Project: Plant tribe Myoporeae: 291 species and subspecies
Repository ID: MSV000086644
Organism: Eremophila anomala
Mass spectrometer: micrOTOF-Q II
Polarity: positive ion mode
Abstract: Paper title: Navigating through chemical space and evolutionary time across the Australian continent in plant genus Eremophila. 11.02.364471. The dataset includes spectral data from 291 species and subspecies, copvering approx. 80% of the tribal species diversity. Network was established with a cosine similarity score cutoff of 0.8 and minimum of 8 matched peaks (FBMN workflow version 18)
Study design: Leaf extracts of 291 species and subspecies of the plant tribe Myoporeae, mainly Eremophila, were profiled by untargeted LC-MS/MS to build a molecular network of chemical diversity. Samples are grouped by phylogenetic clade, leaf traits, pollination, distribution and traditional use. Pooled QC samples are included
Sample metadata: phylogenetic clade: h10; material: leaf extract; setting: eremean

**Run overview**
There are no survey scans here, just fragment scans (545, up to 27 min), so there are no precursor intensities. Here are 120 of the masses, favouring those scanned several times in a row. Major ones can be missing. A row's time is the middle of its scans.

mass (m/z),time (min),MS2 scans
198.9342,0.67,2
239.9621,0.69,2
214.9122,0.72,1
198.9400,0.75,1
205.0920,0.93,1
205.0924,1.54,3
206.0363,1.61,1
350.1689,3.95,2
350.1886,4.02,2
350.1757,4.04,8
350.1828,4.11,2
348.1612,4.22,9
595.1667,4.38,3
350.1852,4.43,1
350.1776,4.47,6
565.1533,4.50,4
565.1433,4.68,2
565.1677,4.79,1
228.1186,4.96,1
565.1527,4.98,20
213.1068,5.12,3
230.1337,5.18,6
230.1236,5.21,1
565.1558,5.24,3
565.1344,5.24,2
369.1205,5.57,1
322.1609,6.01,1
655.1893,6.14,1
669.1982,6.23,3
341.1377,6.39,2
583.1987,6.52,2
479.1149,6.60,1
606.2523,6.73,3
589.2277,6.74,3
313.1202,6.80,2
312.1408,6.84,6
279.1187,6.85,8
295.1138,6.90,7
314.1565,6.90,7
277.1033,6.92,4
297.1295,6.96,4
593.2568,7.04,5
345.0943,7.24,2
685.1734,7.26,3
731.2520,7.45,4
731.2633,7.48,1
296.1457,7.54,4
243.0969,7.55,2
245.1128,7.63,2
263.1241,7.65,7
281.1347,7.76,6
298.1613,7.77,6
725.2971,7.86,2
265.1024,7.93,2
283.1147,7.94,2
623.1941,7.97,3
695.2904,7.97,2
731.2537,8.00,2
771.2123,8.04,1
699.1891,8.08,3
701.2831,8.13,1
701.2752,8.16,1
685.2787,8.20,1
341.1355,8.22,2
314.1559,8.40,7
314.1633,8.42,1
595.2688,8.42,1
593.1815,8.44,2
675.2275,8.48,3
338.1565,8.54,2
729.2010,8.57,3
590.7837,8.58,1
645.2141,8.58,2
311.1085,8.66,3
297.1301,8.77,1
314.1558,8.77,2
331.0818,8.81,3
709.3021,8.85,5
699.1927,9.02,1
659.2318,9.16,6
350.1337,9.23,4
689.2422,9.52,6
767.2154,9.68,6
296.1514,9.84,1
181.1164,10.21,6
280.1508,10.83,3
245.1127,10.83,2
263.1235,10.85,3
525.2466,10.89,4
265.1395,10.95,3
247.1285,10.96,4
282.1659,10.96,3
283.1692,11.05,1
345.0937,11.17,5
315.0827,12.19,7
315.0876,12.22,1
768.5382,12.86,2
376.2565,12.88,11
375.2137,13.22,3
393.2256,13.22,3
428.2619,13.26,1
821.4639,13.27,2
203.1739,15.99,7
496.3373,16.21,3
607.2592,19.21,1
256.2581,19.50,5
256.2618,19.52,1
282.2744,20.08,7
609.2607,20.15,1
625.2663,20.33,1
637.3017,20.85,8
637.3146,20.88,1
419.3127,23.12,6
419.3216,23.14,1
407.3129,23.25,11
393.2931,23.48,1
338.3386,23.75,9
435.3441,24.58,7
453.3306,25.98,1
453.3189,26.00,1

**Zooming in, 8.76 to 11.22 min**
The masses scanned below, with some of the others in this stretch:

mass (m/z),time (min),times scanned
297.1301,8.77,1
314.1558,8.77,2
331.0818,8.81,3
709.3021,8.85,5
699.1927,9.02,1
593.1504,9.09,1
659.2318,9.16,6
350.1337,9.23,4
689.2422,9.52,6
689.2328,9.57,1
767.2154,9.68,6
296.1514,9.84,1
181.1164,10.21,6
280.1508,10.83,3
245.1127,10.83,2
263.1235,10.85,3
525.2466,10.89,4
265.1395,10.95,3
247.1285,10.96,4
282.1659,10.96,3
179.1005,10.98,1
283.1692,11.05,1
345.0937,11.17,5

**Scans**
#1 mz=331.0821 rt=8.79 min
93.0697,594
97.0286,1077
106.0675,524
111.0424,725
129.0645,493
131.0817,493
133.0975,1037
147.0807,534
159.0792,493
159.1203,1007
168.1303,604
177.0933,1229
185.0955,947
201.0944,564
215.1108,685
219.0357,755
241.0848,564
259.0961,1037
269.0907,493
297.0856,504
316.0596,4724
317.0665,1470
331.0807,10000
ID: Ion formula probably C17H15O7+. Confidence 0.88. Likely class: Flavonoids. A better scan would help confirm this.
Assigned peaks: m/z 93.0697 C7H9+; m/z 97.0286 C5H5O2+; m/z 111.0424 C6H7O2+; m/z 147.0807 C10H11O+; m/z 159.0792 C11H11O+; m/z 185.0955 C13H13O+; m/z 241.0848 C15H13O3+ (loss of C2H2O4); m/z 259.0961 C15H15O4+ (loss of C2O3); m/z 317.0665 C16H13O7+ (loss of CH2); m/z 331.0807 C17H15O7+ (precursor)

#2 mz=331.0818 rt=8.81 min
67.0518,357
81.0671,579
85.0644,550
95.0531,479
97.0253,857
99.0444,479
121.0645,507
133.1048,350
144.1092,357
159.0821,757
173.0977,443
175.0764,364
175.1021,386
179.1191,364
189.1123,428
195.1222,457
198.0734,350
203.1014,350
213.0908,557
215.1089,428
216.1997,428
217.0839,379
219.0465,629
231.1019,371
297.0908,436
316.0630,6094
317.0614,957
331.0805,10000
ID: Ion formula probably C17H15O7+. A better scan would help confirm this.

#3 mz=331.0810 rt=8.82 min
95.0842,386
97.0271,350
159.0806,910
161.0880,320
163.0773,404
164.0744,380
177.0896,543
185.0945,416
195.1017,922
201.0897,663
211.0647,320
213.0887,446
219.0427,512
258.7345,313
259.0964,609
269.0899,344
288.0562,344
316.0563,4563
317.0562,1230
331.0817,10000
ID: Ion formula probably C17H15O7+. Confidence 0.90.
Assigned peaks: m/z 97.0271 C5H5O2+; m/z 159.0806 C11H11O+; m/z 185.0945 C13H13O+; m/z 201.0897 C13H13O2+; m/z 213.0887 C14H13O2+; m/z 259.0964 C15H15O4+ (loss of C2O3); m/z 331.0817 C17H15O7+ (precursor)

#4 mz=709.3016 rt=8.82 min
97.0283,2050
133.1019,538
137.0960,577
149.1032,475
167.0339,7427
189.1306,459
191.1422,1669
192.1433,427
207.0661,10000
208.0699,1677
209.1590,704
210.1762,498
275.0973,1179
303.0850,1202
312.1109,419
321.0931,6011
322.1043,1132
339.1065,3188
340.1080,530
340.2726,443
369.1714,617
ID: Ion formula C35H49O15+; adduct and structure open. A better scan would help confirm this. Confidence 0.96.
Assigned peaks: m/z 97.0283 C5H5O2+; m/z 133.1019 C10H13+; m/z 137.0960 C9H13O+; m/z 167.0339 C8H7O4+; m/z 191.1422 C13H19O+; m/z 207.0661 C11H11O4+; m/z 275.0973 C8H19O10+; m/z 303.0850 C16H15O6+; m/z 339.1065 C16H19O8+

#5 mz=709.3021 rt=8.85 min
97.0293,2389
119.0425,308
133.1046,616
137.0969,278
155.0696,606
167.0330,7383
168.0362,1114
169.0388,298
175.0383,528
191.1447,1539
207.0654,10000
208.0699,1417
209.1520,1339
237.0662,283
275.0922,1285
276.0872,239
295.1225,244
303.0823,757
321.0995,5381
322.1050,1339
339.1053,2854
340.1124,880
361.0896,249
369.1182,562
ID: Ion formula C35H49O15+; adduct and structure open. Confidence 0.98.
Assigned peaks: m/z 97.0293 C5H5O2+; m/z 155.0696 C8H11O3+; m/z 167.0330 C8H7O4+; m/z 175.0383 C10H7O3+; m/z 191.1447 C13H19O+; m/z 207.0654 C11H11O4+; m/z 209.1520 C13H21O2+; m/z 275.0922 C15H15O5+; m/z 339.1053 C16H19O8+; m/z 369.1182 C17H21O9+

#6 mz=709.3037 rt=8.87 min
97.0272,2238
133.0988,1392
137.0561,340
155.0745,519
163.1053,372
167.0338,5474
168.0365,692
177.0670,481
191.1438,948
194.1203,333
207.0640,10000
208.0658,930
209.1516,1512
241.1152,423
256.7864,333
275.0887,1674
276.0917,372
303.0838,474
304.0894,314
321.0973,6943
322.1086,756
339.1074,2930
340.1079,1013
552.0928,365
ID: Ion C35H49O15+, likely [M+H]+ of C35H48O15; structure open. Confidence 0.94.
Chance of each structure for C35H48O15 [M+H]+: COc1cc(C=CC(=O)OCC2(O)COC(OC3C(OC(C)C=CC4C(C)=CC(=O)CC4(C)C)OC(CO)C(O)C3O)C2O)cc(OC)c1O (in silico): 0.15; something else: 0.85
Assigned peaks: m/z 97.0272 C5H5O2+; m/z 167.0338 C8H7O4+; m/z 191.1438 C13H19O+; m/z 207.0640 C11H11O4+; m/z 209.1516 C13H21O2+; m/z 275.0887 C15H15O5+; m/z 303.0838 C16H15O6+; m/z 321.0973 C16H17O7+; m/z 339.1074 C16H19O8+

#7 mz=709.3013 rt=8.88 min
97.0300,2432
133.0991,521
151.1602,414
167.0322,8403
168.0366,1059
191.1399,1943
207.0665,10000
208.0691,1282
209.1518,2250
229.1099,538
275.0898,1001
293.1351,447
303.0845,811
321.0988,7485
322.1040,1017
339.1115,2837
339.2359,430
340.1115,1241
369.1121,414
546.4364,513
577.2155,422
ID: Ion C35H49O15+, likely [M+H]+ of C35H48O15; structure open. Confidence 0.94.
Chance of each structure for C35H48O15 [M+H]+: COc1cc(C=CC(=O)OCC2(O)COC(OC3C(OC(C)C=CC4C(C)=CC(=O)CC4(C)C)OC(CO)C(O)C3O)C2O)cc(OC)c1O (in silico): 0.15; something else: 0.85
Assigned peaks: m/z 97.0300 C5H5O2+; m/z 133.0991 C10H13+; m/z 167.0322 C8H7O4+; m/z 207.0665 C11H11O4+; m/z 209.1518 C13H21O2+; m/z 275.0898 C15H15O5+; m/z 303.0845 C16H15O6+; m/z 339.2359 C16H35O7+; m/z 369.1121 C24H17O4+; m/z 577.2155 C25H37O15+

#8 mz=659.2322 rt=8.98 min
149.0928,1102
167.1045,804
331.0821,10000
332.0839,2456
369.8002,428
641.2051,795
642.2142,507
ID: Ion C33H39O14+, likely [M+H]+ of C33H38O14; structure open. Confidence 0.84.
Assigned peaks: m/z 331.0821 C17H15O7+

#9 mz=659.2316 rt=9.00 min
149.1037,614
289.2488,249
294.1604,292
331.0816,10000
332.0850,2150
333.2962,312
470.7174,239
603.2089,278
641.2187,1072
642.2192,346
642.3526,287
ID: Ion C33H39O14+, likely [M+H]+ of C33H38O14; structure open. Confidence 0.85.
Assigned peaks: m/z 331.0816 C17H15O7+; m/z 641.2187 C33H37O13+ (loss of H2O)

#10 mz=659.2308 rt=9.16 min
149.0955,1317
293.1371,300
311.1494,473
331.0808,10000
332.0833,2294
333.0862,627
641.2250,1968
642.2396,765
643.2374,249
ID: Ion C33H39O14+, likely [M+H]+ of C33H38O14; structure open. Confidence 0.85.
Assigned peaks: m/z 149.0955 C10H13O+; m/z 311.1494 C16H23O6+; m/z 331.0808 C17H15O7+; m/z 641.2250 C33H37O13+ (loss of H2O)

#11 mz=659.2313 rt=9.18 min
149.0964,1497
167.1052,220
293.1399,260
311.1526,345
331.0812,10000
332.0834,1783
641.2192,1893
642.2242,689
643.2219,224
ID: Ion C33H39O14+, likely [M+H]+ of C33H38O14; structure open. Confidence 0.86.
Assigned peaks: m/z 149.0964 C10H13O+; m/z 331.0812 C17H15O7+; m/z 641.2192 C33H37O13+ (loss of H2O)

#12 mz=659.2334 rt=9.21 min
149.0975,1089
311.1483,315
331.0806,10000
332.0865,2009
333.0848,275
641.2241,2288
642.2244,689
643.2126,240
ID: Ion C33H39O14+, likely [M+H]+ of C33H38O14; structure open. Confidence 0.86.
Assigned peaks: m/z 149.0975 C10H13O+; m/z 331.0806 C17H15O7+; m/z 641.2241 C33H37O13+ (loss of H2O)

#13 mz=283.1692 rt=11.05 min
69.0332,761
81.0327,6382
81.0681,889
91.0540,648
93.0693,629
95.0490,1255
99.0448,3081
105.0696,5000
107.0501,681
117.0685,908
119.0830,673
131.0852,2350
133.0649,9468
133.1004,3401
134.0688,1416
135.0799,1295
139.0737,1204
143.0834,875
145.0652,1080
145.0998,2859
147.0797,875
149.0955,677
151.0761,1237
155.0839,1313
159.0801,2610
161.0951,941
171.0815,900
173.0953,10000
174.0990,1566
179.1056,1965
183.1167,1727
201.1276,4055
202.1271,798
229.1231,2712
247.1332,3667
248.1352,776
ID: Ion formula probably C19H23O2+. Confidence 0.54.
Assigned peaks: m/z 69.0332 C4H5O+; m/z 81.0327 C5H5O+; m/z 81.0681 C6H9+; m/z 91.0540 C7H7+; m/z 93.0693 C7H9+; m/z 95.0490 C6H7O+; m/z 99.0448 C5H7O2+; m/z 105.0696 C8H9+; m/z 107.0501 C7H7O+; m/z 117.0685 C9H9+; m/z 131.0852 C10H11+; m/z 133.0649 C9H9O+; m/z 133.1004 C10H13+; m/z 135.0799 C9H11O+; m/z 139.0737 C8H11O2+; m/z 145.0652 C10H9O+; m/z 145.0998 C11H13+; m/z 147.0797 C10H11O+; m/z 149.0955 C10H13O+; m/z 151.0761 C9H11O2+; m/z 155.0839 C12H11+; m/z 159.0801 C11H11O+; m/z 161.0951 C11H13O+; m/z 171.0815 C12H11O+; m/z 173.0953 C12H13O+; m/z 179.1056 C11H15O2+; m/z 183.1167 C14H15+; m/z 201.1276 C14H17O+ (loss of C5H6O); m/z 229.1231 C15H17O2+ (loss of C4H6)

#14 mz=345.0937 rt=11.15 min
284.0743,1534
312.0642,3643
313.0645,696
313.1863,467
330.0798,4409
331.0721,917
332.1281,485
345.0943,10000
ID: Ion formula C18H17O7+; adduct and structure open. A better scan would help confirm this.

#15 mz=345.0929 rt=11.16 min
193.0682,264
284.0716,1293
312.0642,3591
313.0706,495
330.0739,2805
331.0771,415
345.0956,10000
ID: Ion formula probably C18H17O7+. Confidence 0.80.
Chance of each structure for C18H16O7 [M+H]+: Nevadensin, COc1ccc(-c2cc(=O)c3c(O)c(OC)c(O)c(OC)c3o2)cc1: 0.06; COc1cccc(-c2oc3cc(O)cc(O)c3c(=O)c2OC)c1OC: 0.04; something else: 0.90
Assigned peaks: m/z 313.0706 C17H13O6+ (loss of CH4O); m/z 345.0956 C18H17O7+ (precursor)

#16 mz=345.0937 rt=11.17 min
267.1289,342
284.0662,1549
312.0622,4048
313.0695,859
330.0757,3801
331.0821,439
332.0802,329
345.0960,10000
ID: Ion formula probably C18H17O7+. Confidence 0.80.
Chance of each structure for C18H16O7 [M+H]+: Nevadensin, COc1ccc(-c2cc(=O)c3c(O)c(OC)c(O)c(OC)c3o2)cc1: 0.06; COc1cccc(-c2oc3cc(O)cc(O)c3c(=O)c2OC)c1OC: 0.04; something else: 0.90
Assigned peaks: m/z 313.0695 C17H13O6+ (loss of CH4O); m/z 331.0821 C17H15O7+ (loss of CH2); m/z 345.0960 C18H17O7+ (precursor)

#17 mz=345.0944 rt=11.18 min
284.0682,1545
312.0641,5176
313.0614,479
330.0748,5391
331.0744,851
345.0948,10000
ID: Ion C18H17O7+, likely [M+H]+ of C18H16O7; structure open. Confidence 0.99.
Chance of each structure for C18H16O7 [M+H]+: Cirsilineol, COc1cc(-c2cc(=O)c3c(O)c(OC)c(OC)cc3o2)ccc1O: 0.43; Eupatorin, COc1ccc(-c2cc(=O)c3c(O)c(OC)c(OC)cc3o2)cc1O: 0.21; something else: 0.36

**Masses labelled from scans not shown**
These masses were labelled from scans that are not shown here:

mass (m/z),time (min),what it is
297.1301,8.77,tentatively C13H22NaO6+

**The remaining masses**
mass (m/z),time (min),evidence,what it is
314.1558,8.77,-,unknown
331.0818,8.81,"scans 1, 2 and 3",tentatively C17H15O7+
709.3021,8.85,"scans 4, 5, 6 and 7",probably C35H48O15 [M+H]+
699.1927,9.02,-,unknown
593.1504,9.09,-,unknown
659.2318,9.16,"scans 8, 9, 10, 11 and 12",probably C33H38O14 [M+H]+
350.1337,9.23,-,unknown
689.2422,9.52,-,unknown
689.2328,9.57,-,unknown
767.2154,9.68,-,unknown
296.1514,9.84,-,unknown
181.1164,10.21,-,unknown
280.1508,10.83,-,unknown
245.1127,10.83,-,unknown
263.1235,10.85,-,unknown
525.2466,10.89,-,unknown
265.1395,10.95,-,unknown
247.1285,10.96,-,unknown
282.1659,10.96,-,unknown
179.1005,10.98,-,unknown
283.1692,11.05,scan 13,tentatively C19H23O2+
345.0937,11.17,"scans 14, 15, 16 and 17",probably C18H16O7 [M+H]+